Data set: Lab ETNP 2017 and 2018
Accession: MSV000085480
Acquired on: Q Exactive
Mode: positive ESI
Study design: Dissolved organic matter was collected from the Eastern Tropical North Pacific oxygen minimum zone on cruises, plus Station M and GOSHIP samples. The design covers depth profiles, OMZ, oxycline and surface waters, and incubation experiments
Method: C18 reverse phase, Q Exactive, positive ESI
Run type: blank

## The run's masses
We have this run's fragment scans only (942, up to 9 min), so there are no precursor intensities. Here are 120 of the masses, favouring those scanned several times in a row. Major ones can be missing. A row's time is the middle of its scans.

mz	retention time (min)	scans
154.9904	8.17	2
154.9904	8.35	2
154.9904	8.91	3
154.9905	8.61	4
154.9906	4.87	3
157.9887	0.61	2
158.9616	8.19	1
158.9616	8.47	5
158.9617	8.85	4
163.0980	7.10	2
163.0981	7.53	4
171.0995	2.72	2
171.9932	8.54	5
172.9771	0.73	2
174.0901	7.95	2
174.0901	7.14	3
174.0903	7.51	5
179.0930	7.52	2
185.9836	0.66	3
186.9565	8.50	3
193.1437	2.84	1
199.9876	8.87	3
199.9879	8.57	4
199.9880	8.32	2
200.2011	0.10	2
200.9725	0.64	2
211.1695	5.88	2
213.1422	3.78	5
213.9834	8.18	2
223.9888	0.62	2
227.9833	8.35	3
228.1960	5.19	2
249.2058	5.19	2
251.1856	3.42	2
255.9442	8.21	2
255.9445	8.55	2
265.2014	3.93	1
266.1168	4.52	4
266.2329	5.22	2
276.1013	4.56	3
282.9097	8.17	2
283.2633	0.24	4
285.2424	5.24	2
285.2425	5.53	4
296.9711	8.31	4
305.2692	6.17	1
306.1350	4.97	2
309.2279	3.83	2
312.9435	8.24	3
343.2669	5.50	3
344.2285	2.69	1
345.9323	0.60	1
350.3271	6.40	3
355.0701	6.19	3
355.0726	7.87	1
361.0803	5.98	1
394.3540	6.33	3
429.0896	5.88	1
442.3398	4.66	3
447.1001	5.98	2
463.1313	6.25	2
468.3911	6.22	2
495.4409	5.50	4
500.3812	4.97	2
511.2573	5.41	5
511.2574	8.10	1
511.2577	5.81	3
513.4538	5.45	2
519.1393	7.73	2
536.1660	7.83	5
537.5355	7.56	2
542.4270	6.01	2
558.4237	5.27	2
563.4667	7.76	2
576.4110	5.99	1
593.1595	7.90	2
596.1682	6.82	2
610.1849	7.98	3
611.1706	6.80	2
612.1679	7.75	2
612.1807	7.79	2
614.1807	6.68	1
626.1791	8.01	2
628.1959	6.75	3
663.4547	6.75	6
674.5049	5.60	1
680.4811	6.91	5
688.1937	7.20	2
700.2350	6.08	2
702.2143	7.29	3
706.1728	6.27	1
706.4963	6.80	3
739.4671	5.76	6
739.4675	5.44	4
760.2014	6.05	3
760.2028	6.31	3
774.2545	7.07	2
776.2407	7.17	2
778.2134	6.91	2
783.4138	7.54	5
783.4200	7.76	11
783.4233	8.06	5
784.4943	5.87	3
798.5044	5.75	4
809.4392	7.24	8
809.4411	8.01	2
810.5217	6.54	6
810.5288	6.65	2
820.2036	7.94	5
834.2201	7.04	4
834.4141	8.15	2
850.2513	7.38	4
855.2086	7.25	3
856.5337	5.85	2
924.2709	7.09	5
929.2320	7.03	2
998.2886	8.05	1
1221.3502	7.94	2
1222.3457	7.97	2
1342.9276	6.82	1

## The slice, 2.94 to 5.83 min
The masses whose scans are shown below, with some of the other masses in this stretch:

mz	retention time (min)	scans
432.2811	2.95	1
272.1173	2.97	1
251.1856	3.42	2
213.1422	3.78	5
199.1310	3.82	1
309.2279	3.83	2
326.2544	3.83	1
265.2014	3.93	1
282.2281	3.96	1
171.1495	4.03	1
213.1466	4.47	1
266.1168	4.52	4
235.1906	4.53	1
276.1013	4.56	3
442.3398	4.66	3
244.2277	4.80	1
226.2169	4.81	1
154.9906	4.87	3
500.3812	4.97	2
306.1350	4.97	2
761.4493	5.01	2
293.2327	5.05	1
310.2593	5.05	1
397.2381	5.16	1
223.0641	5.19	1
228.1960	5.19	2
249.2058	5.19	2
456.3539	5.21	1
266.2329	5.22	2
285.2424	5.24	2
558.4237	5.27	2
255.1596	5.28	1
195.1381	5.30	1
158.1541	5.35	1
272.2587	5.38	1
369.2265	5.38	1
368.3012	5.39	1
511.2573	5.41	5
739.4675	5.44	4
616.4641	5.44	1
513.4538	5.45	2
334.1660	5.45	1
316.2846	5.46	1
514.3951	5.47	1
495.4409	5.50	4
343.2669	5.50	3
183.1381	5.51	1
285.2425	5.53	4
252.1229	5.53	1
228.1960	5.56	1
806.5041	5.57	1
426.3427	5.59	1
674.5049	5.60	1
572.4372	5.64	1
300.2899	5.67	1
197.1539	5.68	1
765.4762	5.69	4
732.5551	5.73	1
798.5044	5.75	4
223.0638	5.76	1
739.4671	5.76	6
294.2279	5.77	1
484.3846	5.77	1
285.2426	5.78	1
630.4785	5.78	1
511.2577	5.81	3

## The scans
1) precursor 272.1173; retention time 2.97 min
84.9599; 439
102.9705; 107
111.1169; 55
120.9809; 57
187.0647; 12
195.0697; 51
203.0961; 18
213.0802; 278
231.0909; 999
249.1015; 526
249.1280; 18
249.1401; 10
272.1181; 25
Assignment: Reads as calcium adduct ion (CaC11H22NO4+). Estimated probability 0.80.

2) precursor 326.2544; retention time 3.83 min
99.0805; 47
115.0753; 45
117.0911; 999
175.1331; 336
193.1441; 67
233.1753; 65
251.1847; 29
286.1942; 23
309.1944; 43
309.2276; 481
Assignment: Tentatively PPG (5), CC(O)COC(C)COC(C)COC(C)COC(C)CO or a related isomer (C15H32O6, [M+NH4]+). Estimated probability 0.57. Likely class: Organooxygen compounds.
Peak assignments:
309.2276 = C15H33O6+ loss of NH3
233.1753 = C12H25O4+
193.1441 = C9H21O4+
175.1331 = C9H19O3+
117.0911 = C6H13O2+
115.0753 = C6H11O2+
99.0805 = C6H11O+
Candidates for C15H32O6 [M+NH4]+, with the chance of each:
PPG (5), CC(O)COC(C)COC(C)COC(C)COC(C)CO (33%)
OCCCOCCCOCCCOCCCOCCCO (22%)
CC(O)COCC(C)OCC(C)OCC(C)OCC(C)O (in silico) (6%)
CC(O)COC(C)COCC(C)OCC(C)OCC(C)O (4%)
CC(O)COCC(C)OC(C)COCC(C)OC(C)CO (3%)
not listed (32%)

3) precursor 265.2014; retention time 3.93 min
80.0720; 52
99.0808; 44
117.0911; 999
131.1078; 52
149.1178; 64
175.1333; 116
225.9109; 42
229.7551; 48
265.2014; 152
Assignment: Likely formula C13H28O5 ([M+H]+, ion C13H29O5+). Estimated probability 0.98. Likely class: Organooxygen compounds.
Peak assignments:
265.2014 = C13H29O5+ (precursor)
175.1333 = C9H19O3+ loss of C4H10O2
149.1178 = C7H17O3+
131.1078 = C7H15O2+
117.0911 = C6H13O2+
99.0808 = C6H11O+
Candidates for C13H28O5 [M+H]+, with the chance of each:
3-[3-[3-(3-methoxypropoxy)propoxy]propoxy]propan-1-ol, COCCCOCCCOCCCOCCCO (10%)
2-[2-[2-(2-methoxypropoxy)propoxy]propoxy]propan-1-ol, COC(C)COC(C)COC(C)COC(C)CO (9%)
COCC(C)OCC(C)OCC(C)OCC(C)O (6%)
not listed (75%)

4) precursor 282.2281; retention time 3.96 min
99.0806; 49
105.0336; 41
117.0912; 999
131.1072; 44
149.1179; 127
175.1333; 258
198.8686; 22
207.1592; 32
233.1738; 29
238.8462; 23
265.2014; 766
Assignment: Comes out with scan 3, and together they fit one molecule, C13H28O5, as [M+H]+ there and [M+NH4]+ here. So this ion is probably C13H32NO5+.
Peak assignments:
265.2014 = C13H29O5+ loss of NH3
149.1179 = C7H17O3+
131.1072 = C7H15O2+
117.0912 = C6H13O2+
99.0806 = C6H11O+
Candidates for C13H28O5 [M+NH4]+, with the chance of each:
3-[3-[3-(3-methoxypropoxy)propoxy]propoxy]propan-1-ol, COCCCOCCCOCCCOCCCO (18%)
COCC(C)OCC(C)OCC(C)OCC(C)O (10%)
not listed (72%)

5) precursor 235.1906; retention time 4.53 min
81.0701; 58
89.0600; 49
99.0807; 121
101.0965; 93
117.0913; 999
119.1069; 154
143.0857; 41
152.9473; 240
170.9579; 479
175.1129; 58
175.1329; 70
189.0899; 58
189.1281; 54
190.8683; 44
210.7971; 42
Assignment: Likely formula C12H26O4 ([M+H]+, ion C12H27O4+). Estimated probability 0.94. Likely class: Organooxygen compounds.
Peak assignments:
175.1329 = C9H19O3+ loss of C3H8O
119.1069 = C6H15O2+
117.0913 = C6H13O2+
101.0965 = C6H13O+
99.0807 = C6H11O+
89.0600 = C4H9O2+
81.0701 = C6H9+
Candidates for C12H26O4 [M+H]+, with the chance of each:
2-[2-(2-propoxypropoxy)propoxy]propan-1-ol, CCCOC(C)COC(C)COC(C)CO (11%)
1-[1-(1-propoxypropan-2-yloxy)propan-2-yloxy]propan-2-ol, CCCOCC(C)OCC(C)OCC(C)O (4%)
1-[2-(1-propan-2-yloxypropan-2-yloxy)propoxy]propan-2-ol, CC(O)COCC(C)OC(C)COC(C)C (3%)
CCCOC(C)COCC(C)OCC(C)O (in silico) (3%)
not listed (79%)

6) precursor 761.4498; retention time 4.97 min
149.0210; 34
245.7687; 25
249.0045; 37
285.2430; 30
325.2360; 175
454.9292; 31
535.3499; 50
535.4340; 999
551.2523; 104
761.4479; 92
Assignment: Probably SQDG 28:0, C37H70O12S, as [M+Na]+. Estimated probability 0.73.
Peak assignments:
761.4479 = C37H70NaO12S+ (precursor)
535.3499 = C27H51O10+

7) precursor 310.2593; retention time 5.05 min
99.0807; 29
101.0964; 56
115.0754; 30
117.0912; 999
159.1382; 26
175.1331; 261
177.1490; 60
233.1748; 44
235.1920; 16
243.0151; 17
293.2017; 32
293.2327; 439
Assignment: Likely formula C15H32O5 ([M+NH4]+, ion C15H36NO5+). Estimated probability 0.97. Likely class: Organooxygen compounds.
Peak assignments:
293.2327 = C15H33O5+ loss of NH3
233.1748 = C12H25O4+
177.1490 = C9H21O3+
117.0912 = C6H13O2+
101.0964 = C6H13O+
Candidates for C15H32O5 [M+NH4]+, with the chance of each:
CCCOCC(C)OCC(C)OCC(C)OCC(C)O (8%)
CC(C)OC(C)COC(C)COC(C)COC(C)CO (5%)
2-[2-[2-(2-propoxypropoxy)propoxy]propoxy]propan-1-ol, CCCOC(C)COC(C)COC(C)COC(C)CO (in silico) (4%)
CCCOCCCOCCCOCCCOCCCO (in silico) (3%)
CC(O)COC(C)COC(C)COC(C)COC(C)C (3%)
not listed (77%)

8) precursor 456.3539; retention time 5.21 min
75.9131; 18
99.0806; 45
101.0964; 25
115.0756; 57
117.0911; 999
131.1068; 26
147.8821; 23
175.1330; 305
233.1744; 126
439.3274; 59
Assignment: Likely formula C22H46O8 ([M+NH4]+, ion C22H50NO8+). Estimated probability 0.97. Likely class: Organooxygen compounds.
Peak assignments:
439.3274 = C22H47O8+ loss of NH3
233.1744 = C12H25O4+
175.1330 = C9H19O3+
117.0911 = C6H13O2+
115.0756 = C6H11O2+
99.0806 = C6H11O+
Candidates for C22H46O8 [M+NH4]+, with the chance of each:
COC(C)COC(C)COC(C)COC(C)COC(C)COC(C)COC(C)CO (9%)
COCC(C)OCC(C)OCC(C)OCC(C)OCC(C)OCC(C)OCC(C)O (7%)
not listed (84%)

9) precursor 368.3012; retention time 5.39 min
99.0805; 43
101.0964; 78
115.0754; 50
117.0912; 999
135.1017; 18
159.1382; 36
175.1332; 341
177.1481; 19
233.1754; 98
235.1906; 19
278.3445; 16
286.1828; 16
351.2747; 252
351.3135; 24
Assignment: Likely formula C18H38O6 ([M+NH4]+, ion C18H42NO6+). Estimated probability 0.98. Likely class: Organooxygen compounds.
Peak assignments:
351.2747 = C18H39O6+ loss of NH3
175.1332 = C9H19O3+
117.0912 = C6H13O2+
115.0754 = C6H11O2+
101.0964 = C6H13O+
99.0805 = C6H11O+
Candidates for C18H38O6 [M+NH4]+, with the chance of each:
CCCOCC(C)OCC(C)OCC(C)OCC(C)OCC(C)O (16%)
CC(O)COC(C)COC(C)COC(C)COC(C)COC(C)C (in silico) (13%)
CCCOC(C)COC(C)COC(C)COC(C)COC(C)CO (11%)
CCCOCCCOCCCOCCCOCCCOCCCO (10%)
not listed (50%)

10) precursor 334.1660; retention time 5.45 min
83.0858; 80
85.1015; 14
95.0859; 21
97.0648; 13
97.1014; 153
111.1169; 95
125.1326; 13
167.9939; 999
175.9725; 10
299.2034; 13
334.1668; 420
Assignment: Likely formula C19H27NS2 ([M+H]+, ion C19H28NS2+). Estimated probability 0.85. Likely class: Benzothiazoles.
Peak assignments:
334.1668 = C19H28NS2+ (precursor)
167.9939 = C7H6NS2+
111.1169 = C8H15+
97.1014 = C7H13+
83.0858 = C6H11+

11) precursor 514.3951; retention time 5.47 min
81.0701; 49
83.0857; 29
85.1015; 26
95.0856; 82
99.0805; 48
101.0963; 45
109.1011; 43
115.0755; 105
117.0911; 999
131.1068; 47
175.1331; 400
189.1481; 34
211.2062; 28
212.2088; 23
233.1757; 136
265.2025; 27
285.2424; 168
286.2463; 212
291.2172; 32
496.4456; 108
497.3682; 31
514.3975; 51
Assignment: Likely formula C25H52O9 ([M+NH4]+, ion C25H56NO9+). Estimated probability 0.93. Likely class: Organooxygen compounds.
Peak assignments:
514.3975 = C25H56NO9+ (precursor)
233.1757 = C12H25O4+
175.1331 = C9H19O3+
131.1068 = C7H15O2+
117.0911 = C6H13O2+
115.0755 = C6H11O2+
109.1011 = C8H13+
101.0963 = C6H13O+
99.0805 = C6H11O+
95.0856 = C7H11+
81.0701 = C6H9+
Candidates for C25H52O9 [M+NH4]+, with the chance of each:
COC(C)COC(C)COC(C)COC(C)COC(C)COC(C)COC(C)COC(C)CO (16%)
COCC(C)OCC(C)OCC(C)OCC(C)OCC(C)OCC(C)OCC(C)OCC(C)O (14%)
not listed (70%)

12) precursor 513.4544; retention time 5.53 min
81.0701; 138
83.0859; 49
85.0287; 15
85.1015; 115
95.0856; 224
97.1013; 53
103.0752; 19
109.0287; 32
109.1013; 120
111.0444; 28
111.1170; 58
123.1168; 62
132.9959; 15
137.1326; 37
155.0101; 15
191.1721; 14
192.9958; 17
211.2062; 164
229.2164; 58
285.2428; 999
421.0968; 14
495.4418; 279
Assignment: Mass differences fit H2O to 495.4418. Ranked ion formulas (unconfirmed): C31H61O5+ 0.85. The first would be C31H60O5 as [M+H]+. Under C31H61O5+: fragments: 495.4418 C31H59O4+, 285.2428 C17H33O3+, 229.2164 C14H29O2+, 211.2062 C14H27O+, 123.1168 C9H15+, 111.1170 C8H15+, 109.1013 C8H13+, 97.1013 C7H13+, 95.0856 C7H11+, 85.1015 C6H13+, 83.0859 C6H11+, 81.0701 C6H9+. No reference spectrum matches.

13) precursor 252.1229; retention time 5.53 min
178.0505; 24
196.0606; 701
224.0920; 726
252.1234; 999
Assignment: Likely CCOC(=O)c1cc(C(=O)OCC)c(C)nc1C (C13H17NO4, [M+H]+). Estimated probability 0.73. Likely class: Pyridines and derivatives.
Peak assignments:
252.1234 = C13H18NO4+ (precursor)
224.0920 = C11H14NO4+ loss of C2H4
196.0606 = C9H10NO4+ loss of C4H8
Candidates for C13H17NO4 [M+H]+, with the chance of each:
CCOC(=O)c1cc(C(=O)OCC)c(C)nc1C (73%)
diethyl 2-ethylpyridine-3,5-dicarboxylate, CCOC(=O)c1cnc(CC)c(C(=O)OCC)c1 (8%)
not listed (19%)

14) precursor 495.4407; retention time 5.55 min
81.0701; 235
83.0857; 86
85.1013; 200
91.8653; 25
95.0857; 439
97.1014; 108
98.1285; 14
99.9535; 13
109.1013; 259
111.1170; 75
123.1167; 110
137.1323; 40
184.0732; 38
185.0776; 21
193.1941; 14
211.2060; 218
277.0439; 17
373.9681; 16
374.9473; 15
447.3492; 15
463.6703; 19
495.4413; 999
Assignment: Tentative composition C31H59O4+. Estimated probability 0.80.
Peak assignments:
495.4413 = C31H59O4+ (precursor)
211.2060 = C14H27O+
137.1323 = C10H17+
123.1167 = C9H15+
111.1170 = C8H15+
109.1013 = C8H13+
97.1014 = C7H13+
95.0857 = C7H11+
85.1013 = C6H13+
83.0857 = C6H11+
81.0701 = C6H9+

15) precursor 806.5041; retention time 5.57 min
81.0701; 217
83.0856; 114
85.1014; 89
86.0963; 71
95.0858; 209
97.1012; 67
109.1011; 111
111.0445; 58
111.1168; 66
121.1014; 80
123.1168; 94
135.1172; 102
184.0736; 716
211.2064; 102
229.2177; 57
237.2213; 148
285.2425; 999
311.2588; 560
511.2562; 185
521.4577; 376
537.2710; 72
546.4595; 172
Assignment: By mass alone: 135.1172 C10H15+, 123.1168 C9H15+, 121.1014 C9H13+, 111.1168 C8H15+, 111.0445 C6H7O2+, 109.1011 C8H13+, 97.1012 C7H13+, 95.0858 C7H11+, 86.0963 C5H12N+, 85.1014 C6H13+, 83.0856 C6H11+, 81.0701 C6H9+. No confident formula. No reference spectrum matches.

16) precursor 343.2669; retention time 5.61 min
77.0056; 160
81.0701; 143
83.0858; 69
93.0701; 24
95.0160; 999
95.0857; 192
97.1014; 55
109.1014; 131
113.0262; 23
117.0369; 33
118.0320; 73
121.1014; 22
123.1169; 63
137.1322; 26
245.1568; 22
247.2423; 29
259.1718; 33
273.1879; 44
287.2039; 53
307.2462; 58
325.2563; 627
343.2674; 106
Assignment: Tentative composition C20H39O2S+. Estimated probability 0.76.
Peak assignments:
343.2674 = C20H39O2S+ (precursor)
325.2563 = C20H37OS+ loss of H2O
307.2462 = C20H35S+ loss of 2 H2O
287.2039 = C16H31O2S+ loss of C4H8
273.1879 = C15H29O2S+ loss of C5H10
123.1169 = C9H15+
109.1014 = C8H13+
97.1014 = C7H13+
95.0857 = C7H11+
95.0160 = C2H7O2S+
83.0858 = C6H11+
81.0701 = C6H9+
77.0056 = C2H5OS+

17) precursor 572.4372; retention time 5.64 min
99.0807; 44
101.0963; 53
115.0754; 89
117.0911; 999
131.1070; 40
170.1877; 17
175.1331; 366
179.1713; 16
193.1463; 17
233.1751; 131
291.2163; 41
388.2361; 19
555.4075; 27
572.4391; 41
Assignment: Likely formula C28H58O10 ([M+NH4]+, ion C28H62NO10+). Estimated probability 0.97.
Peak assignments:
572.4391 = C28H62NO10+ (precursor)
291.2163 = C15H31O5+
233.1751 = C12H25O4+
175.1331 = C9H19O3+
117.0911 = C6H13O2+
115.0754 = C6H11O2+
101.0963 = C6H13O+
99.0807 = C6H11O+
Candidates for C28H58O10 [M+NH4]+, with the chance of each:
COCC(C)OCC(C)OCC(C)OCC(C)OCC(C)OCC(C)OCC(C)OCC(C)OCC(C)O (41%)
COC(C)COC(C)COC(C)COC(C)COC(C)COC(C)COC(C)COC(C)COC(C)CO (28%)
not listed (31%)

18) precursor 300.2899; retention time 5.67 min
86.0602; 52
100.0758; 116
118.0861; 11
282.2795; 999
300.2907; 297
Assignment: Tentatively the lipid SPB 18:1;O2 (C18H37NO2, [M+H]+). Estimated probability 0.59.
Peak assignments:
300.2907 = C18H38NO2+ (precursor)
282.2795 = C18H36NO+ loss of H2O
100.0758 = C5H10NO+
86.0602 = C4H8NO+

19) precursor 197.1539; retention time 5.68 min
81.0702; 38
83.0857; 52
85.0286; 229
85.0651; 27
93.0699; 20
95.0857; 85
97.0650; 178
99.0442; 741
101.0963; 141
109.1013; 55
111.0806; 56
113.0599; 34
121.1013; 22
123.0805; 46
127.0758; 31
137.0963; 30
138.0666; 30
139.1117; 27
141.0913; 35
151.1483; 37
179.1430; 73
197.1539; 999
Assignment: The ion is C12H21O2+. Estimated probability 1.00.
Peak assignments:
197.1539 = C12H21O2+ (precursor)
179.1430 = C12H19O+ loss of H2O
151.1483 = C11H19+ loss of CH2O2
141.0913 = C8H13O2+ loss of C4H8
137.0963 = C9H13O+ loss of C3H8O
127.0758 = C7H11O2+ loss of C5H10
123.0805 = C8H11O+ loss of C4H10O
113.0599 = C6H9O2+ loss of C6H12
111.0806 = C7H11O+ loss of C5H10O
109.1013 = C8H13+ loss of C4H8O2
101.0963 = C6H13O+ loss of C6H8O
99.0442 = C5H7O2+ loss of C7H14
97.0650 = C6H9O+
95.0857 = C7H11+
85.0286 = C4H5O2+
83.0857 = C6H11+
81.0702 = C6H9+

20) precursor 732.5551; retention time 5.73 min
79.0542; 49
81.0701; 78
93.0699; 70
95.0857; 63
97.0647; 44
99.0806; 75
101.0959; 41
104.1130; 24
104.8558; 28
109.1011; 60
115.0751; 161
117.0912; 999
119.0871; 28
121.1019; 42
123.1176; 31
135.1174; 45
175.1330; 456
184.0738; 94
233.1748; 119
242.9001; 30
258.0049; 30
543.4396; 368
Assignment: Ranked ion formulas (unconfirmed): C40H79NO8P+ 0.68. The first would be C40H78NO8P as [M+H]+. Under C40H79NO8P+: assigned ions: 233.1748 C12H25O4+, 184.0738 C5H15NO4P+, 175.1330 C9H19O3+, 135.1174 C10H15+, 121.1019 C9H13+, 117.0912 C6H13O2+, 115.0751 C6H11O2+, 109.1011 C8H13+, 101.0959 C6H13O+, 99.0806 C6H11O+, 97.0647 C6H9O+, 95.0857 C7H11+, 93.0699 C7H9+, 81.0701 C6H9+, 79.0542 C6H7+. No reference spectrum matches.

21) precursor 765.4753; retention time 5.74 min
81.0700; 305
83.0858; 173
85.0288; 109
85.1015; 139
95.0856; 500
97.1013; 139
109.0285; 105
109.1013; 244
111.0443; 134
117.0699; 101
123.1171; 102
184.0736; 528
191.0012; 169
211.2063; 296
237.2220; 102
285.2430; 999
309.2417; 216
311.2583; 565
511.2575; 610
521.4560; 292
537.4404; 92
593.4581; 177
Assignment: By mass alone: 123.1171 C9H15+, 117.0699 C9H9+, 109.1013 C8H13+, 97.1013 C7H13+, 95.0856 C7H11+, 85.1015 C6H13+, 85.0288 C4H5O2+, 83.0858 C6H11+, 81.0700 C6H9+. No confident formula. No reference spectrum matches.

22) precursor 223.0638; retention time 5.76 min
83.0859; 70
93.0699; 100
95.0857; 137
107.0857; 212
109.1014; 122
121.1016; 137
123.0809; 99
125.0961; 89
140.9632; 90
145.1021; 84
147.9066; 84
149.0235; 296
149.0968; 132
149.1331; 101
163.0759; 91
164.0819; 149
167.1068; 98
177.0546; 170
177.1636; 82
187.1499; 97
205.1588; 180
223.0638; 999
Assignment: By mass alone: 107.0857 C8H11+, 95.0857 C7H11+, 93.0699 C7H9+, 83.0859 C6H11+. No confident formula. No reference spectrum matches.

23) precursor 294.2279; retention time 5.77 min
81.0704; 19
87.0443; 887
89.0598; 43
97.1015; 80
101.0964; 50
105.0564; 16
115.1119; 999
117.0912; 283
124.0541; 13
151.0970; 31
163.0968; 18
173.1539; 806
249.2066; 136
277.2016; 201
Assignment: Likely formula C14H28O5 ([M+NH4]+, ion C14H32NO5+). Estimated probability 0.98.
Peak assignments:
277.2016 = C14H29O5+ loss of NH3
249.2066 = C13H29O4+ loss of CH3NO
173.1539 = C10H21O2+
117.0912 = C6H13O2+
115.1119 = C7H15O+
101.0964 = C6H13O+
97.1015 = C7H13+
89.0598 = C4H9O2+
87.0443 = C4H7O2+
Candidates for C14H28O5 [M+NH4]+, with the chance of each:
2-[2-(2-butoxypropoxy)propoxy]propyl formate, CCCCOC(C)COC(C)COC(C)COC=O (9%)
CCCCOCC(C)OCC(C)OCC(C)OC=O (in silico) (7%)
CCCCOCCCOCCCOCCCOC=O (in silico) (3%)
2-[2-(2-butan-2-yloxypropoxy)propoxy]propyl formate, CCC(C)OC(C)COC(C)COC(C)COC=O (3%)
not listed (78%)

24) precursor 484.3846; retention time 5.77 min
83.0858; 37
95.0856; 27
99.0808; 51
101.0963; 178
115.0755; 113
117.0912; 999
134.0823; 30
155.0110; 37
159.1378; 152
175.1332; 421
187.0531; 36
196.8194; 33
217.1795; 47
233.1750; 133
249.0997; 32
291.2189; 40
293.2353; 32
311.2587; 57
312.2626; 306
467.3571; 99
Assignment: Likely formula C24H50O8 ([M+NH4]+, ion C24H54NO8+). Estimated probability 0.96. Likely class: Organooxygen compounds.
Peak assignments:
467.3571 = C24H51O8+ loss of NH3
233.1750 = C12H25O4+
217.1795 = C12H25O3+
175.1332 = C9H19O3+
159.1378 = C9H19O2+
117.0912 = C6H13O2+
115.0755 = C6H11O2+
101.0963 = C6H13O+
99.0808 = C6H11O+
Candidates for C24H50O8 [M+NH4]+, with the chance of each:
CCCOC(C)COC(C)COC(C)COC(C)COC(C)COC(C)COC(C)CO (20%)
CC(O)COC(C)COC(C)COC(C)COC(C)COC(C)COC(C)COC(C)C (in silico) (14%)
not listed (66%)

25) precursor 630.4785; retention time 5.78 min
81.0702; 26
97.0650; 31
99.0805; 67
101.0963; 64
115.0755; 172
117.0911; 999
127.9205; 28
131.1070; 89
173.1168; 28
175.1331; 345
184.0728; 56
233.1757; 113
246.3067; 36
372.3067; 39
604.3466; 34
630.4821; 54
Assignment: Likely formula C31H64O11 ([M+NH4]+, ion C31H68NO11+). Estimated probability 0.95. Likely class: Organooxygen compounds.
Peak assignments:
630.4821 = C31H68NO11+ (precursor)
233.1757 = C12H25O4+
175.1331 = C9H19O3+
131.1070 = C7H15O2+
117.0911 = C6H13O2+
115.0755 = C6H11O2+
101.0963 = C6H13O+
99.0805 = C6H11O+
Candidates for C31H64O11 [M+NH4]+, with the chance of each:
COC(C)COC(C)COC(C)COC(C)COC(C)COC(C)COC(C)COC(C)COC(C)COC(C)CO (34%)
COCC(C)OCC(C)OCC(C)OCC(C)OCC(C)OCC(C)OCC(C)OCC(C)OCC(C)OCC(C)O (in silico) (7%)
not listed (59%)

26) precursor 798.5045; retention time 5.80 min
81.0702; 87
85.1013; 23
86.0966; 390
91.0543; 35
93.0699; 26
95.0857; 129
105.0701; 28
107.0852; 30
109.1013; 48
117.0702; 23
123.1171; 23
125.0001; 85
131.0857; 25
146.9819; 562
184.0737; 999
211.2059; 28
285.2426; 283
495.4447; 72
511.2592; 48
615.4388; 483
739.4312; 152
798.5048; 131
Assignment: The ion is C44H74NNaO8P+. Estimated probability 0.97. Likely class: Glycerophospholipids.
Peak assignments:
798.5048 = C44H74NNaO8P+ (precursor)
739.4312 = C41H65NaO8P+ loss of C3H9N
511.2592 = C28H41NaO5P+
285.2426 = C17H33O3+
146.9819 = C2H5NaO4P+
109.1013 = C8H13+
95.0857 = C7H11+
86.0966 = C5H12N+
81.0702 = C6H9+

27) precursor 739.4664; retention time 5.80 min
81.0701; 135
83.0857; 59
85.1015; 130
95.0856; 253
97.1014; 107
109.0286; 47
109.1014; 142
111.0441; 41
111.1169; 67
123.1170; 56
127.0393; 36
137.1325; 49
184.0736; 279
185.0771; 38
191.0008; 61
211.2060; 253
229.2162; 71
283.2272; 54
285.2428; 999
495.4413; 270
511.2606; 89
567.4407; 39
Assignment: Tentatively the lipid SQDG 28:0 (C37H70O12S, [M+H]+). Estimated probability 0.52.
Peak assignments:
511.2606 = C23H43O10S+
495.4413 = C31H59O4+
285.2428 = C17H33O3+
283.2272 = C17H31O3+
229.2162 = C14H29O2+
211.2060 = C14H27O+
191.0008 = C6H7O5S+
137.1325 = C10H17+
123.1170 = C9H15+
111.1169 = C8H15+
111.0441 = C6H7O2+
109.1014 = C8H13+
109.0286 = C6H5O2+
97.1014 = C7H13+
95.0856 = C7H11+
85.1015 = C6H13+
83.0857 = C6H11+
81.0701 = C6H9+

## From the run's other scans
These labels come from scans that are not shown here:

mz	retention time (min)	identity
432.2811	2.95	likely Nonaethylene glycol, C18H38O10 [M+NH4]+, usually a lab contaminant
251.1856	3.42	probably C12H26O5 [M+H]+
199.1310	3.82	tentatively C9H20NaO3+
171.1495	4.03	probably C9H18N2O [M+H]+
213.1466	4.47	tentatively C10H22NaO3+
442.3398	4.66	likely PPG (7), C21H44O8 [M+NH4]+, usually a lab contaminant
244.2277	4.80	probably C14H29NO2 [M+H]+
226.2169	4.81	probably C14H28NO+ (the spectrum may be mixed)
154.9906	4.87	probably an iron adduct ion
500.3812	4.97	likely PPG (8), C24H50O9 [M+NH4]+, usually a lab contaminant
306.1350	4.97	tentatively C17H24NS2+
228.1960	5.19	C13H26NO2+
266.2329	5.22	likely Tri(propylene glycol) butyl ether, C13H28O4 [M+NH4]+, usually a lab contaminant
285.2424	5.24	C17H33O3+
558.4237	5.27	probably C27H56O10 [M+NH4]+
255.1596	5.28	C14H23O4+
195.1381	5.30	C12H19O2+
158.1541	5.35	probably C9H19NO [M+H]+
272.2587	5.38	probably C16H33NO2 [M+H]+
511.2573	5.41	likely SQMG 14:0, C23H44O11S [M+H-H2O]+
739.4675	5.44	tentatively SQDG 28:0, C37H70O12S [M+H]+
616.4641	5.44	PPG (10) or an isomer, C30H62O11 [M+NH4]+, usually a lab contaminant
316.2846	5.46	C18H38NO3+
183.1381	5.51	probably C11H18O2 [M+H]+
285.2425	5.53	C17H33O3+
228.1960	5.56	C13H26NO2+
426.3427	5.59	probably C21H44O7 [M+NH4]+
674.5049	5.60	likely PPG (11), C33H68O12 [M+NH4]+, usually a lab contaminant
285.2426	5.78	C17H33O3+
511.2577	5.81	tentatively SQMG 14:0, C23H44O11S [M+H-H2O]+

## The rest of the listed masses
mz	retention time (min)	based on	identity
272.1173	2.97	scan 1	probably a calcium adduct ion
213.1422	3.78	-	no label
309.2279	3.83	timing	probably [M+H]+ of the molecule that gives 326.2544 (tentatively PPG (5) or an isomer), usually a lab contaminant
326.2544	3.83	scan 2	tentatively PPG (5) or an isomer, C15H32O6 [M+NH4]+, usually a lab contaminant
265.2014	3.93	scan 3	probably C13H28O5 [M+H]+
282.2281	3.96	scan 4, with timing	probably [M+NH4]+ of the molecule that gives 265.2014 (C13H28O5)
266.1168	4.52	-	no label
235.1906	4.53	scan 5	probably C12H26O4 [M+H]+
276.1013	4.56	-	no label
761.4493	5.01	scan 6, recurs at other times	likely SQDG 28:0, C37H70O12S [M+Na]+ (perhaps background, or a peak's tail)
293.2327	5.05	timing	probably [M+H]+ of the molecule that gives 310.2593 (C15H32O5)
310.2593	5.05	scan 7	probably C15H32O5 [M+NH4]+
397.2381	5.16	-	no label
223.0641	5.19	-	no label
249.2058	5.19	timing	probably [M+H]+ of the molecule that gives 266.2329 (likely Tri(propylene glycol) butyl ether), usually a lab contaminant
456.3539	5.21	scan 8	probably C22H46O8 [M+NH4]+
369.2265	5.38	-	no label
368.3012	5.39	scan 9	probably C18H38O6 [M+NH4]+
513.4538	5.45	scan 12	no label
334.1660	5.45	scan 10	probably C19H27NS2 [M+H]+
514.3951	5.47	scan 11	probably C25H52O9 [M+NH4]+
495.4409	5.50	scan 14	tentatively C31H59O4+
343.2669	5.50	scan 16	tentatively C20H39O2S+
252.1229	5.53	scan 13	likely CCOC(=O)c1cc(C(=O)OCC)c(C)nc1C, C13H17NO4 [M+H]+
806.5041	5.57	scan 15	no label
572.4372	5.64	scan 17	probably C28H58O10 [M+NH4]+
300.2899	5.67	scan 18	tentatively SPB 18:1;O2, C18H37NO2 [M+H]+
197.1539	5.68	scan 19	C12H21O2+
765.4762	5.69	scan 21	no label
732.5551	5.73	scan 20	no label
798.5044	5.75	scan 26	C44H74NNaO8P+
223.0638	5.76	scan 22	no label
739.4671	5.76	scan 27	tentatively SQDG 28:0, C37H70O12S [M+H]+
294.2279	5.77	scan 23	probably C14H28O5 [M+NH4]+
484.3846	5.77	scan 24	probably C24H50O8 [M+NH4]+
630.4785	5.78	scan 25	probably C31H64O11 [M+NH4]+

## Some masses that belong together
- At 3.83 min, 2 masses probably come from one molecule, tentatively PPG (5) or an isomer (C15H32O6), usually a lab contaminant: 326.2544 [M+NH4]+ and 309.2279 [M+H]+.
- At 3.93 min, 2 masses probably come from one molecule, C13H28O5: 265.2014 [M+H]+ and 282.2281 [M+NH4]+.
- At 5.05 min, 2 masses probably come from one molecule, C15H32O5: 310.2593 [M+NH4]+ and 293.2327 [M+H]+.
- At 5.22 min, 2 masses probably come from one molecule, likely Tri(propylene glycol) butyl ether (C13H28O4), usually a lab contaminant: 266.2329 [M+NH4]+ and 249.2058 [M+H]+.